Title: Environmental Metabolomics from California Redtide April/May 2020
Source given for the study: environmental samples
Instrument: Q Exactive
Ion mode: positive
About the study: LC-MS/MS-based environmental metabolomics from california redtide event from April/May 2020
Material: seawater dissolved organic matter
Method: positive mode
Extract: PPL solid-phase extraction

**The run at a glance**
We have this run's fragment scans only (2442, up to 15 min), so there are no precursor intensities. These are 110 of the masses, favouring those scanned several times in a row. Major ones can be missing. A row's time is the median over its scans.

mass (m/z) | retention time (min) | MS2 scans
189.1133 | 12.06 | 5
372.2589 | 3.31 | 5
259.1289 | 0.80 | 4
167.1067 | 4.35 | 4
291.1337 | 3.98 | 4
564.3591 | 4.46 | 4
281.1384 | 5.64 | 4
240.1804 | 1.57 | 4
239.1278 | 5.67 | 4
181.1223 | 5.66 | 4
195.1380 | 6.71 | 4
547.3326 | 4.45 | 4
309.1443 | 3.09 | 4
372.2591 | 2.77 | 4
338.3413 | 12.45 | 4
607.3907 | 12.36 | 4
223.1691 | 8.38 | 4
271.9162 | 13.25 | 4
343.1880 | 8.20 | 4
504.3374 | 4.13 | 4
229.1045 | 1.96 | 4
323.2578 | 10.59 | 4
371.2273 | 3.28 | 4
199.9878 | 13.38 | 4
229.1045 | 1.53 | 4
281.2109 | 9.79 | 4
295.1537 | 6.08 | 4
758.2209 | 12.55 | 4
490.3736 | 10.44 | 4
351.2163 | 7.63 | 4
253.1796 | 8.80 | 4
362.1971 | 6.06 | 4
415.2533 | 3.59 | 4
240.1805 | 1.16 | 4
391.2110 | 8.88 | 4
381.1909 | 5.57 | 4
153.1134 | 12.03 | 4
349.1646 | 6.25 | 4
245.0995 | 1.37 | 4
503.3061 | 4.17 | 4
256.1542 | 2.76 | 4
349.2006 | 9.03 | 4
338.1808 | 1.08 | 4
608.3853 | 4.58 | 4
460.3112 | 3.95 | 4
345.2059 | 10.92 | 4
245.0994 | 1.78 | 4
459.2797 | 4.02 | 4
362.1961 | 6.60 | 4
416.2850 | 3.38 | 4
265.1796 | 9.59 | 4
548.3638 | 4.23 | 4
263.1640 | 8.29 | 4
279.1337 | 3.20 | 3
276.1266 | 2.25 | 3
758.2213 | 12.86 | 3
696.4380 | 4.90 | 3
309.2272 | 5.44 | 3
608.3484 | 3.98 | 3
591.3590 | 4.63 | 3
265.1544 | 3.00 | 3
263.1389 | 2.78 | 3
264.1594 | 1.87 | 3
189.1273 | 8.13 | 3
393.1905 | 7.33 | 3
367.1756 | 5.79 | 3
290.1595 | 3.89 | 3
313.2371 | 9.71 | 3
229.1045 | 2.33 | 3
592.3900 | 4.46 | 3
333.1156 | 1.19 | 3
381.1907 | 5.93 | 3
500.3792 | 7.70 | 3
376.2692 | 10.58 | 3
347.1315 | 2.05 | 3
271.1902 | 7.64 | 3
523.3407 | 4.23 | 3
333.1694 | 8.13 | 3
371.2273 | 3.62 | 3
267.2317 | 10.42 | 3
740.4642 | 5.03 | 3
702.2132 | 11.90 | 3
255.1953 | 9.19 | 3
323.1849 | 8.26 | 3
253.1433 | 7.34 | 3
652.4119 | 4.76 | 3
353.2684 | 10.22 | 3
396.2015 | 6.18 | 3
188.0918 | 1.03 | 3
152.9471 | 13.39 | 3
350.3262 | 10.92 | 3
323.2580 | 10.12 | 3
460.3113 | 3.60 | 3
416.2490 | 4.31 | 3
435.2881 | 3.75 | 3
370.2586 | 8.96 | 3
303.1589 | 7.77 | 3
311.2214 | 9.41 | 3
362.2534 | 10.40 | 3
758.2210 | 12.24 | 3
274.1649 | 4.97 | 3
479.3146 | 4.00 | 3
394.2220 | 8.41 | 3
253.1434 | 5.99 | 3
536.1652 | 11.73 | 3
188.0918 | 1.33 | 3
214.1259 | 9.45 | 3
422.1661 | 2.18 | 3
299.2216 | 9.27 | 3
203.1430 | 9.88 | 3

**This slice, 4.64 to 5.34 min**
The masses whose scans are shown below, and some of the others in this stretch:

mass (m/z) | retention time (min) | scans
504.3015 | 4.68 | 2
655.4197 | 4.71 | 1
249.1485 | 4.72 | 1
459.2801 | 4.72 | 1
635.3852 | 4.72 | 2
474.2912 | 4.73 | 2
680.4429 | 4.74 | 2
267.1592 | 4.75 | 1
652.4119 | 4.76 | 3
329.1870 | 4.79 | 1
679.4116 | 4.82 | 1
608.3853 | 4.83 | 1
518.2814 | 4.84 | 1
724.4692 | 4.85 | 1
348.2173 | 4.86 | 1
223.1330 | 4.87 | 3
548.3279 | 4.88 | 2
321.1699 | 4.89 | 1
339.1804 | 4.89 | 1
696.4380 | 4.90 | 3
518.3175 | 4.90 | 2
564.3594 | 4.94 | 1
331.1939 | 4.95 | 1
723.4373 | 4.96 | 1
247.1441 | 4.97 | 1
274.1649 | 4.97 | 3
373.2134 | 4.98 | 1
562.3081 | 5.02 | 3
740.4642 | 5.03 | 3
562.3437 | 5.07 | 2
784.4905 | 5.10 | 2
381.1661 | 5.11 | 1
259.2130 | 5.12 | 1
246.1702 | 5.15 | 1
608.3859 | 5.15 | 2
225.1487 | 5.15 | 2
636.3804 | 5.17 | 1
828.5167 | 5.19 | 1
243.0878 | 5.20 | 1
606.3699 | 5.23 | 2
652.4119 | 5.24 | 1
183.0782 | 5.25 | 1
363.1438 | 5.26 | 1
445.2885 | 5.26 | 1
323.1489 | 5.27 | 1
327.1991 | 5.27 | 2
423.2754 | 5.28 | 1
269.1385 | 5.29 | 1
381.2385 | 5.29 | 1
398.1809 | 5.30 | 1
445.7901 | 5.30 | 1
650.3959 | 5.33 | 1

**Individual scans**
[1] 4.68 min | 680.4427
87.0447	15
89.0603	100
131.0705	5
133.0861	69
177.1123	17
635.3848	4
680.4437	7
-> Likely formula C30H62O15 ([M+NH4]+, ion C30H66NO15+).
Chance of each structure for C30H62O15 [M+NH4]+: CCOCCOCCOCCOCCOCCOCCOCCOCCOCCOCCOCCOCCOCCOCCO (43%) | OCCOCCOCCOCCOCCOCCOCCCCOCCOCCOCCOCCOCCOCCOCCO (17%) | none of these (40%)
Assigned peaks: 680.4437 precursor | 177.1123 C8H17O4+ | 131.0705 C6H11O3+ | 89.0603 C4H9O2+ | 87.0447 C4H7O2+

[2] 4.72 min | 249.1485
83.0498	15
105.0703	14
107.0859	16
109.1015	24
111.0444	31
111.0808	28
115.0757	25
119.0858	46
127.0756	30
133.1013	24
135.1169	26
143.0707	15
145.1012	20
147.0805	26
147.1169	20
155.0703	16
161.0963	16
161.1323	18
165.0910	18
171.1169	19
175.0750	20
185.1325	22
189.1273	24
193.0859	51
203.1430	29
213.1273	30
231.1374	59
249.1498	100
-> Likely formula C15H20O3 ([M+H]+, ion C15H21O3+).
Assigned peaks: 249.1498 precursor | 213.1273 C15H17O+ (2 H2O lost) | 203.1430 C14H19O+ (CH2O2 lost) | 193.0859 C11H13O3+ (C4H8 lost) | 189.1273 C13H17O+ (C2H4O2 lost) | 185.1325 C14H17+ (CH2O2 + H2O lost) | 171.1169 C13H15+ (C2H6O3 lost) | 165.0910 C10H13O2+ (C5H8O lost) | 161.1323 C12H17+ (C3H4O3 lost) | 161.0963 C11H13O+ (C4H8O2 lost) | 155.0703 C8H11O3+ (C7H10 lost) | 147.1169 C11H15+ (C4H6O3 lost) | 147.0805 C10H11O+ (C5H10O2 lost) | 143.0707 C7H11O3+ (C8H10 lost) | 135.1169 C10H15+ (C5H6O3 lost) | 127.0756 C7H11O2+ (C8H10O lost) | 119.0858 C9H11+ (C6H10O3 lost) | 115.0757 C6H11O2+ (C9H10O lost) | 111.0808 C7H11O+ (C8H10O2 lost) | 111.0444 C6H7O2+ (C9H14O lost) | 109.1015 C8H13+ (C7H8O3 lost) | 107.0859 C8H11+ (C7H10O3 lost) | 105.0703 C8H9+ (C7H12O3 lost) | 83.0498 C5H7O+ (C10H14O2 lost)

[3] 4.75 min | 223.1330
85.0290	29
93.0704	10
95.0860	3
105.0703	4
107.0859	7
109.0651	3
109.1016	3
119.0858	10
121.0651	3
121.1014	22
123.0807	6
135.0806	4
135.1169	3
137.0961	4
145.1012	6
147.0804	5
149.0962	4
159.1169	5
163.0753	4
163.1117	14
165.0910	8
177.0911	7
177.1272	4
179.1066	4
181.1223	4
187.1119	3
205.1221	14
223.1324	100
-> Likely formula C13H18O3 ([M+H]+, ion C13H19O3+).
Assigned peaks: 223.1324 precursor | 187.1119 C13H15O+ (2 H2O lost) | 181.1223 C11H17O2+ (C2H2O lost) | 179.1066 C11H15O2+ (C2H4O lost) | 177.1272 C12H17O+ (CH2O2 lost) | 177.0911 C11H13O2+ (C2H6O lost) | 165.0910 C10H13O2+ (C3H6O lost) | 163.1117 C11H15O+ (C2H4O2 lost) | 163.0753 C10H11O2+ (C3H8O lost) | 159.1169 C12H15+ (CH2O2 + H2O lost) | 149.0962 C10H13O+ (C3H6O2 lost) | 147.0804 C10H11O+ (C3H8O2 lost) | 137.0961 C9H13O+ (C4H6O2 lost) | 135.1169 C10H15+ (C3H4O3 lost) | 121.0651 C8H9O+ (C5H10O2 lost) | 119.0858 C9H11+ (C4H8O3 lost) | 109.1016 C8H13+ (C5H6O3 lost) | 109.0651 C7H9O+ (C6H10O2 lost) | 107.0859 C8H11+ (C5H8O3 lost) | 105.0703 C8H9+ (C5H10O3 lost) | 95.0860 C7H11+ (C6H8O3 lost) | 93.0704 C7H9+ (C6H10O3 lost) | 85.0290 C4H5O2+ (C9H14O lost)

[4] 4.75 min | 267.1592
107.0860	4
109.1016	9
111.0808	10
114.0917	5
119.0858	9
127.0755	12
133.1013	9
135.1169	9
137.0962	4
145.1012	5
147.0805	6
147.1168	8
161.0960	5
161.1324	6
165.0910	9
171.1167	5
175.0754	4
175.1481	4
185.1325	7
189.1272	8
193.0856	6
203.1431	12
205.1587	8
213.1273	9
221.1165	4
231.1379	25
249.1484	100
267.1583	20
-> Likely formula C15H22O4 ([M+H]+, ion C15H23O4+).

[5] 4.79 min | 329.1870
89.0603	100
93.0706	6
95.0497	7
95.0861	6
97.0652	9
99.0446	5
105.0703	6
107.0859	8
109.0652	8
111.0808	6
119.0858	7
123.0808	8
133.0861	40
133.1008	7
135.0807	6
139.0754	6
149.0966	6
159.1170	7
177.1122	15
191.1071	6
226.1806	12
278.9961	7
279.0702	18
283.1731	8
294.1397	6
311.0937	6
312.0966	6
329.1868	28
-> Low-mass fragments fit 159.1170 C12H15+, 149.0966 C10H13O+, 119.0858 C9H11+, 111.0808 C7H11O+, 109.0652 C7H9O+, 107.0859 C8H11+, 105.0703 C8H9+, 99.0446 C5H7O2+, 97.0652 C6H9O+, 95.0861 C7H11+, 95.0497 C6H7O+, 93.0706 C7H9+, 89.0603 C4H9O2+. No formula scored well. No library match.

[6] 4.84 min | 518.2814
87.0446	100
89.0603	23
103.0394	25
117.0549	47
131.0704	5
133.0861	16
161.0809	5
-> Likely formula C21H40O13 ([M+NH4]+, ion C21H44NO13+).
Chance of each structure for C21H40O13 [M+NH4]+: COC(=O)COCCOCCOCCOCCOCCOCCOCCOCCOCC(=O)O (22%) | C=CC(=O)OCOCOCOCOCCOCCOCCOCCOCCOCCOCCO (4%) | none of these (74%)
Assigned peaks: 161.0809 C7H13O4+ | 131.0704 C6H11O3+ | 117.0549 C5H9O3+ | 103.0394 C4H7O3+ | 89.0603 C4H9O2+ | 87.0446 C4H7O2+

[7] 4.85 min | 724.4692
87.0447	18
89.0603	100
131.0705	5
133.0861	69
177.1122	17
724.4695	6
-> Best ion formula, uncertain: C32H70NO16+.
Chance of each structure for C32H66O16 [M+NH4]+: OCCOCCOCCOCCOCCOCCOCCOCCCCOCCOCCOCCOCCOCCOCCOCCO (in silico) (11%) | CCOCCOCCOCCOCCOCCOCCOCCOCCOCCOCCOCCOCCOCCOCCOCCO (4%) | none of these (85%)
Assigned peaks: 724.4695 precursor | 177.1122 C8H17O4+ | 131.0705 C6H11O3+ | 89.0603 C4H9O2+ | 87.0447 C4H7O2+

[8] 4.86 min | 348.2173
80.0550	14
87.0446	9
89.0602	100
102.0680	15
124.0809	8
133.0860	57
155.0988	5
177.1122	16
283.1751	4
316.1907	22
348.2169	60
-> Best ion formula, uncertain: C20H30NO4+. A better scan would help confirm this.
Assigned peaks: 348.2169 precursor | 87.0446 C4H7O2+

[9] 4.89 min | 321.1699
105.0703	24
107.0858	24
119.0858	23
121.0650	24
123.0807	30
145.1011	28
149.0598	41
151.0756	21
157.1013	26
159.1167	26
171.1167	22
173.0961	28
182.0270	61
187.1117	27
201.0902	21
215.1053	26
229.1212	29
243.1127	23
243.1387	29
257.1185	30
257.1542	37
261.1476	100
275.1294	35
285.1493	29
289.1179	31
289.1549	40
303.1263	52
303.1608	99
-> Mass differences fit H2O to 303.1608, 2 H2O to 285.1493, C2H6O to 275.1294, CH2O2 + H2O to 257.1542. Low-mass fragments fit 157.1013 C12H13+, 121.0650 C8H9O+, 119.0858 C9H11+, 107.0858 C8H11+, 105.0703 C8H9+. No formula scored well. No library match.

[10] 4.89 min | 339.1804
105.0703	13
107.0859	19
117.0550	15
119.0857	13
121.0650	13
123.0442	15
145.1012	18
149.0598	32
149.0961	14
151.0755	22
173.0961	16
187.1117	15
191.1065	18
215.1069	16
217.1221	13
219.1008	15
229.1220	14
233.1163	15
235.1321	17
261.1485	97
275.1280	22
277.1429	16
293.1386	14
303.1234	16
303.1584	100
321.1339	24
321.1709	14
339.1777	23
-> Likely formula C18H26O6 ([M+H]+, ion C18H27O6+).
Assigned peaks: 339.1777 precursor | 321.1709 C18H25O5+ (H2O lost) | 293.1386 C16H21O5+ (C2H6O lost) | 275.1280 C16H19O4+ | 191.1065 C12H15O2+ (C6H12O4 lost) | 187.1117 C13H15O+ (C5H12O5 lost) | 173.0961 C12H13O+ (C6H14O5 lost) | 151.0755 C9H11O2+ (C9H16O4 lost) | 149.0961 C10H13O+ (C8H14O5 lost) | 149.0598 C9H9O2+ (C9H18O4 lost) | 123.0442 C7H7O2+ | 121.0650 C8H9O+ | 119.0857 C9H11+ | 117.0550 C5H9O3+ | 107.0859 C8H11+ | 105.0703 C8H9+

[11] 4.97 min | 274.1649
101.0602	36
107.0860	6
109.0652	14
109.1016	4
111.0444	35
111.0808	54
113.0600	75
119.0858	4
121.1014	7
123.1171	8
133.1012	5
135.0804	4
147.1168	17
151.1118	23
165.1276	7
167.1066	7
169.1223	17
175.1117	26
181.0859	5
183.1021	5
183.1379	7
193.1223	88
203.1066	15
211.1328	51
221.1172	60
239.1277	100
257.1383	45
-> Likely formula C13H20O5 ([M+NH4]+, ion C13H24NO5+).
Chance of each structure for C13H20O5 [M+NH4]+: CC1CC(C)(C2OC(=O)C(C)C(O)C2C)OC1=O (37%) | CC(=O)C1(C)CC2(O)CC(C)(C(C)=O)OC2(C)O1 (8%) | none of these (55%)
Assigned peaks: 221.1172 C13H17O3+ (2 H2O + NH3 lost) | 211.1328 C12H19O3+ (CH5NO2 lost) | 203.1066 C13H15O2+ | 193.1223 C12H17O2+ | 183.1379 C11H19O2+ (C2H5NO3 lost) | 183.1021 C10H15O3+ (C3H9NO2 lost) | 181.0859 C10H13O3+ | 175.1117 C12H15O+ | 169.1223 C10H17O2+ (C3H7NO3 lost) | 167.1066 C10H15O2+ (C3H9NO3 lost) | 165.1276 C11H17O+ (C2H7NO4 lost) | 151.1118 C10H15O+ (C3H9NO4 lost) | 147.1168 C11H15+ | 123.1171 C9H15+ (C4H9NO5 lost) | 119.0858 C9H11+ | 113.0600 C6H9O2+ (C7H15NO3 lost) | 111.0808 C7H11O+ (C6H13NO4 lost) | 111.0444 C6H7O2+ (C7H17NO3 lost) | 109.1016 C8H13+ (C5H11NO5 lost) | 109.0652 C7H9O+ (C6H15NO4 lost) | 107.0860 C8H11+ (C5H13NO5 lost) | 101.0602 C5H9O2+ (C8H15NO3 lost)

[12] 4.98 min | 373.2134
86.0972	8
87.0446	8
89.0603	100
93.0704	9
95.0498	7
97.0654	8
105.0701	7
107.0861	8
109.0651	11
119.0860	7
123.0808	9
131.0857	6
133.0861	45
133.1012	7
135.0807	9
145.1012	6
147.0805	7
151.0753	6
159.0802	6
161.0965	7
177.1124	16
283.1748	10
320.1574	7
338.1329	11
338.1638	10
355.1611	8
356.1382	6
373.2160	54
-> Low-mass fragments fit 131.0857 C10H11+, 119.0860 C9H11+, 109.0651 C7H9O+, 107.0861 C8H11+, 105.0701 C8H9+, 97.0654 C6H9O+, 95.0498 C6H7O+, 93.0704 C7H9+, 89.0603 C4H9O2+, 87.0446 C4H7O2+, 86.0972 C5H12N+. Candidate ion formulas, none certain: C19H34O5P+, score 0.17. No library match.

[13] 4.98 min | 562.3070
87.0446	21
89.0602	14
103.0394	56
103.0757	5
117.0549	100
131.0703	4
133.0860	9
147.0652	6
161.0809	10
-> [M+NH4]+ of C23H44O14; best candidate, uncertain: COC(=O)COCCOCCOCCOCCOCCOCCOCCOCCOCCOCC(=O)O. Likely class: Carboxylic acids and derivatives.
Chance of each structure for C23H44O14 [M+NH4]+: COC(=O)COCCOCCOCCOCCOCCOCCOCCOCCOCCOCC(=O)O (63%) | none of these (37%)
Assigned peaks: 161.0809 C7H13O4+ | 147.0652 C6H11O4+ | 131.0703 C6H11O3+ | 117.0549 C5H9O3+ | 103.0757 C5H11O2+ | 103.0394 C4H7O3+ | 89.0602 C4H9O2+ | 87.0446 C4H7O2+

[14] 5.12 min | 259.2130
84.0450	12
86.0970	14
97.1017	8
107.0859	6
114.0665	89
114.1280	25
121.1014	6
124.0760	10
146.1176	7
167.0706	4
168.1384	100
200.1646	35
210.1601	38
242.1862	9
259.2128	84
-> Likely formula C12H26N4O2 ([M+H]+, ion C12H27N4O2+).
Assigned peaks: 259.2128 precursor | 210.1601 C11H20N3O+ | 200.1646 C11H22NO2+ (CH5N3 lost) | 168.1384 C10H18NO+ (C2H9N3O lost) | 146.1176 C7H16NO2+ (C5H11N3 lost) | 124.0760 C7H10NO+ | 114.1280 C7H16N+ (C5H11N3O2 lost) | 114.0665 C4H8N3O+ (C8H19NO lost) | 107.0859 C8H11+ | 97.1017 C7H13+ (C5H14N4O2 lost) | 86.0970 C5H12N+ (C7H15N3O2 lost) | 84.0450 C4H6NO+ (C8H21N3O lost)

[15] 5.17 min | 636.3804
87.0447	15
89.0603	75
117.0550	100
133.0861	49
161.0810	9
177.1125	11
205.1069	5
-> Likely COC(=O)COCCOCCOCCOCCOCCOCCOCCOCCOCCOCCOCCOCCO (C27H54O15, [M+NH4]+). Likely class: Carboxylic acids and derivatives.
Chance of each structure for C27H54O15 [M+NH4]+: COC(=O)COCCOCCOCCOCCOCCOCCOCCOCCOCCOCCOCCOCCO (73%) | O=C(O)CCOCCOCCOCCOCCOCCOCCOCCOCCOCCOCCOCCOCCO (6%) | none of these (21%)
Assigned peaks: 205.1069 C9H17O5+ | 177.1125 C8H17O4+ (piece *CCOCCOCCOCCO) | 161.0810 C7H13O4+ | 117.0550 C5H9O3+ | 89.0603 C4H9O2+ (piece *CCOCCO) | 87.0447 C4H7O2+

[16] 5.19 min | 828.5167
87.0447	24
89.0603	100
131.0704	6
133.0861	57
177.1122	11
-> Likely OCCOCCOCCOCCOCCOCCOCCOCCOCCOCCOCCOCCOCCOCCOCCOCCOCCOCCO (C36H74O19, [M+NH4]+). Likely class: Organooxygen compounds.
Chance of each structure for C36H74O19 [M+NH4]+: OCCOCCOCCOCCOCCOCCOCCOCCOCCOCCOCCOCCOCCOCCOCCOCCOCCOCCO (70%) | none of these (30%)
Assigned peaks: 177.1122 C8H17O4+ (piece *CCOCCOCCOCCO) | 131.0704 C6H11O3+ | 89.0603 C4H9O2+ (piece *CCOCCO) | 87.0447 C4H7O2+

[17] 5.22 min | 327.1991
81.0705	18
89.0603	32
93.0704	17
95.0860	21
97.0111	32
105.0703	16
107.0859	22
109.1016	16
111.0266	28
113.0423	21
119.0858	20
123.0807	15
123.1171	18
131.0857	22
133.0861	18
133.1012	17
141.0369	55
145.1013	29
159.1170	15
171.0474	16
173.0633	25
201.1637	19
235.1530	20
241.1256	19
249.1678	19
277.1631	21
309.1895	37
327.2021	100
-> Mass differences fit H2O to 309.1895. Low-mass fragments fit 123.1171 C9H15+, 119.0858 C9H11+, 109.1016 C8H13+, 107.0859 C8H11+, 105.0703 C8H9+, 95.0860 C7H11+, 93.0704 C7H9+, 89.0603 C4H9O2+, 81.0705 C6H9+. No formula scored well. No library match.

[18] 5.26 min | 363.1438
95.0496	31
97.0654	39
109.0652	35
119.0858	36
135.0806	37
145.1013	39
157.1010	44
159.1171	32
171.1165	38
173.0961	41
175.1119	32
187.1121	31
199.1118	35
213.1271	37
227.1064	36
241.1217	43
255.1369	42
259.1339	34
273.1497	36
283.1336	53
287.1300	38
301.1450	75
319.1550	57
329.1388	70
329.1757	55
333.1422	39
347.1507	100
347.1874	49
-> The ion is C19H23O7+.
Assigned peaks: 319.1550 C18H23O5+ (CO2 lost) | 301.1450 C18H21O4+ (CH2O3 lost) | 283.1336 C18H19O3+ (CH4O4 lost) | 273.1497 C17H21O3+ (C2H2O4 lost) | 259.1339 C16H19O3+ (C3H4O4 lost) | 199.1118 C14H15O+ (C5H8O6 lost) | 187.1121 C13H15O+ (C6H8O6 lost) | 175.1119 C12H15O+ (C7H8O6 lost) | 173.0961 C12H13O+ (C7H10O6 lost) | 171.1165 C13H15+ (C6H8O7 lost) | 159.1171 C12H15+ | 157.1010 C12H13+ | 119.0858 C9H11+ | 109.0652 C7H9O+ | 97.0654 C6H9O+ | 95.0496 C6H7O+

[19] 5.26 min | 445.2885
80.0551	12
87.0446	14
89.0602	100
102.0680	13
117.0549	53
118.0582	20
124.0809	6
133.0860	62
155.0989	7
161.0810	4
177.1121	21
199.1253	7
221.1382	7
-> Low-mass fragments fit 117.0549 C5H9O3+, 89.0602 C4H9O2+, 87.0446 C4H7O2+. No formula scored well. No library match.

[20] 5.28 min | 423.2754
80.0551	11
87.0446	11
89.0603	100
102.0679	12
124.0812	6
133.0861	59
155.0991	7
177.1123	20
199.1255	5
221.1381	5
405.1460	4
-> Low-mass fragments fit 89.0603 C4H9O2+, 87.0446 C4H7O2+. Candidate ion formulas, none certain: C24H39O6+, score 0.12. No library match.

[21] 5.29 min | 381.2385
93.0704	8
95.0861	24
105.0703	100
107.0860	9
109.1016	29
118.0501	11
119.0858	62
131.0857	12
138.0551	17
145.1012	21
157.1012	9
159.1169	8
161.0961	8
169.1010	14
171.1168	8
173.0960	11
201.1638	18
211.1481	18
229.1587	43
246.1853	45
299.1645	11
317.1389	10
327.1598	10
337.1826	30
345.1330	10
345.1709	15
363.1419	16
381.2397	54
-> Low-mass fragments fit 138.0551 C7H8NO2+, 131.0857 C10H11+, 119.0858 C9H11+, 118.0501 C4H8NO3+, 109.1016 C8H13+, 107.0860 C8H11+, 105.0703 C8H9+, 95.0861 C7H11+, 93.0704 C7H9+. No formula scored well. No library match.

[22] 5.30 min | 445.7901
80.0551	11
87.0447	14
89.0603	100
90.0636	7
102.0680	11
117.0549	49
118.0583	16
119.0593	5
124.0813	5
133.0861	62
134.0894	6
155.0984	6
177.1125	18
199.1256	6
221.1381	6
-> Low-mass fragments fit 117.0549 C5H9O3+, 89.0603 C4H9O2+, 87.0447 C4H7O2+. No formula scored well. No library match.

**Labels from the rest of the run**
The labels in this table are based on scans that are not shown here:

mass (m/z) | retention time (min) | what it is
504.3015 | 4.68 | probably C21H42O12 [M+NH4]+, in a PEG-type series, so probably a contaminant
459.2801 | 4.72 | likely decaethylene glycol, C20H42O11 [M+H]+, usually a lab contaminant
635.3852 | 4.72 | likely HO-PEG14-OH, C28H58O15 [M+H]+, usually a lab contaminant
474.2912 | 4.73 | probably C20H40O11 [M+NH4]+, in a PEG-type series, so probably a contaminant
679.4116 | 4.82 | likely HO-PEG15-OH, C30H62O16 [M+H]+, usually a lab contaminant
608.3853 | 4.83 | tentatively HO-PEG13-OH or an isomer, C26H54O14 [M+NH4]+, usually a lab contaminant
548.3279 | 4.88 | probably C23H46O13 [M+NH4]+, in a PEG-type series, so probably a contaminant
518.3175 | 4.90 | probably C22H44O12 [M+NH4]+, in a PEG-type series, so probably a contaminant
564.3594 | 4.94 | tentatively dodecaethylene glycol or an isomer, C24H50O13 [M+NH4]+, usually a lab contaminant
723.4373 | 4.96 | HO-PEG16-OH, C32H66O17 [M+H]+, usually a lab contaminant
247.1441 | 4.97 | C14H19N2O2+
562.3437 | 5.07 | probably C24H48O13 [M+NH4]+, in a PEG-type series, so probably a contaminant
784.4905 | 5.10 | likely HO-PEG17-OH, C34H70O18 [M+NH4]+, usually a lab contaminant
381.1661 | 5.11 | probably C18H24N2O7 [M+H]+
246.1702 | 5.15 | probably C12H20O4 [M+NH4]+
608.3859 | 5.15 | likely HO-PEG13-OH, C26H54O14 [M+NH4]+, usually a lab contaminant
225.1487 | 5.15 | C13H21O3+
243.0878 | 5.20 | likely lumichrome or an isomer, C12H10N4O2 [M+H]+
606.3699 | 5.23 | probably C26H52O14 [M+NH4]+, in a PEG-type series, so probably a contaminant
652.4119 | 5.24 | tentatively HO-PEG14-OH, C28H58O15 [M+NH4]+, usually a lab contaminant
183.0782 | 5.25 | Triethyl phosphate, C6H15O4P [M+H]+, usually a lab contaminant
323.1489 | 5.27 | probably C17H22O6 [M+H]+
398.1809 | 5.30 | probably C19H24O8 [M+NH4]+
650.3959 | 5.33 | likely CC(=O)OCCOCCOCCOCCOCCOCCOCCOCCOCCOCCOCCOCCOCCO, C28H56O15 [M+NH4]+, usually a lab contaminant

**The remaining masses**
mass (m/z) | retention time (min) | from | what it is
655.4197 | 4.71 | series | likely an ethoxylated polymer, one of a series 44.026 Da apart in neutral mass
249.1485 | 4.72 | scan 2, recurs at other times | probably C15H20O3 [M+H]+ (perhaps background, or a peak's tail)
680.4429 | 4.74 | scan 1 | probably C30H62O15 [M+NH4]+, in a PEG-type series, so probably a contaminant
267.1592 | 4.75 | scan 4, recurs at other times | probably C15H22O4 [M+H]+ (perhaps background, or a peak's tail)
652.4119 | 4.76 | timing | probably [M+NH4]+ of the molecule that gives 635.3852 (likely HO-PEG14-OH), usually a lab contaminant
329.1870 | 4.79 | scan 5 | unknown
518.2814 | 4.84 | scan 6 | probably C21H40O13 [M+NH4]+
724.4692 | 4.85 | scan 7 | tentatively C32H70NO16+, in a PEG-type series, so probably a contaminant
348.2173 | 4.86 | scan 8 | tentatively C20H30NO4+
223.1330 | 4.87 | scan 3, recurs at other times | probably C13H18O3 [M+H]+ (perhaps background, or a peak's tail)
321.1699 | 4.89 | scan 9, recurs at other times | unknown (perhaps background, or a peak's tail)
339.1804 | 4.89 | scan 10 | probably C18H26O6 [M+H]+
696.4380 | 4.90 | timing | probably [M+NH4]+ of the molecule that gives 679.4116 (likely HO-PEG15-OH), usually a lab contaminant
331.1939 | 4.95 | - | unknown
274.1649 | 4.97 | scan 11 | probably C13H20O5 [M+NH4]+
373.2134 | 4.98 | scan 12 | unknown
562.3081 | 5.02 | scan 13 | tentatively COC(=O)COCCOCCOCCOCCOCCOCCOCCOCCOCCOCC(=O)O, C23H44O14 [M+NH4]+, usually a lab contaminant
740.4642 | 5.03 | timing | probably [M+NH4]+ of the molecule that gives 723.4373 (HO-PEG16-OH), usually a lab contaminant
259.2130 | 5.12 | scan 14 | probably C12H26N4O2 [M+H]+
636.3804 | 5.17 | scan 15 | likely COC(=O)COCCOCCOCCOCCOCCOCCOCCOCCOCCOCCOCCOCCO, C27H54O15 [M+NH4]+, usually a lab contaminant
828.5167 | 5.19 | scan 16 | likely OCCOCCOCCOCCOCCOCCOCCOCCOCCOCCOCCOCCOCCOCCOCCOCCOCCOCCO, C36H74O19 [M+NH4]+, usually a lab contaminant
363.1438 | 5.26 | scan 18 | C19H23O7+
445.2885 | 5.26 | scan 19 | unknown
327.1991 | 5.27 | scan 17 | unknown
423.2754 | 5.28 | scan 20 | unknown
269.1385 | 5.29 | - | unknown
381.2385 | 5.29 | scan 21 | unknown
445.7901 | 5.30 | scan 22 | unknown

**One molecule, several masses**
- At 4.72 min, 2 masses probably come from one molecule, likely HO-PEG14-OH (C28H58O15), usually a lab contaminant: 635.3852 [M+H]+ and 652.4119 [M+NH4]+.
- At 4.82 min, 2 masses probably come from one molecule, likely HO-PEG15-OH (C30H62O16), usually a lab contaminant: 679.4116 [M+H]+ and 696.4380 [M+NH4]+.
- At 4.96 min, 2 masses probably come from one molecule, HO-PEG16-OH (C32H66O17), usually a lab contaminant: 723.4373 [M+H]+ and 740.4642 [M+NH4]+.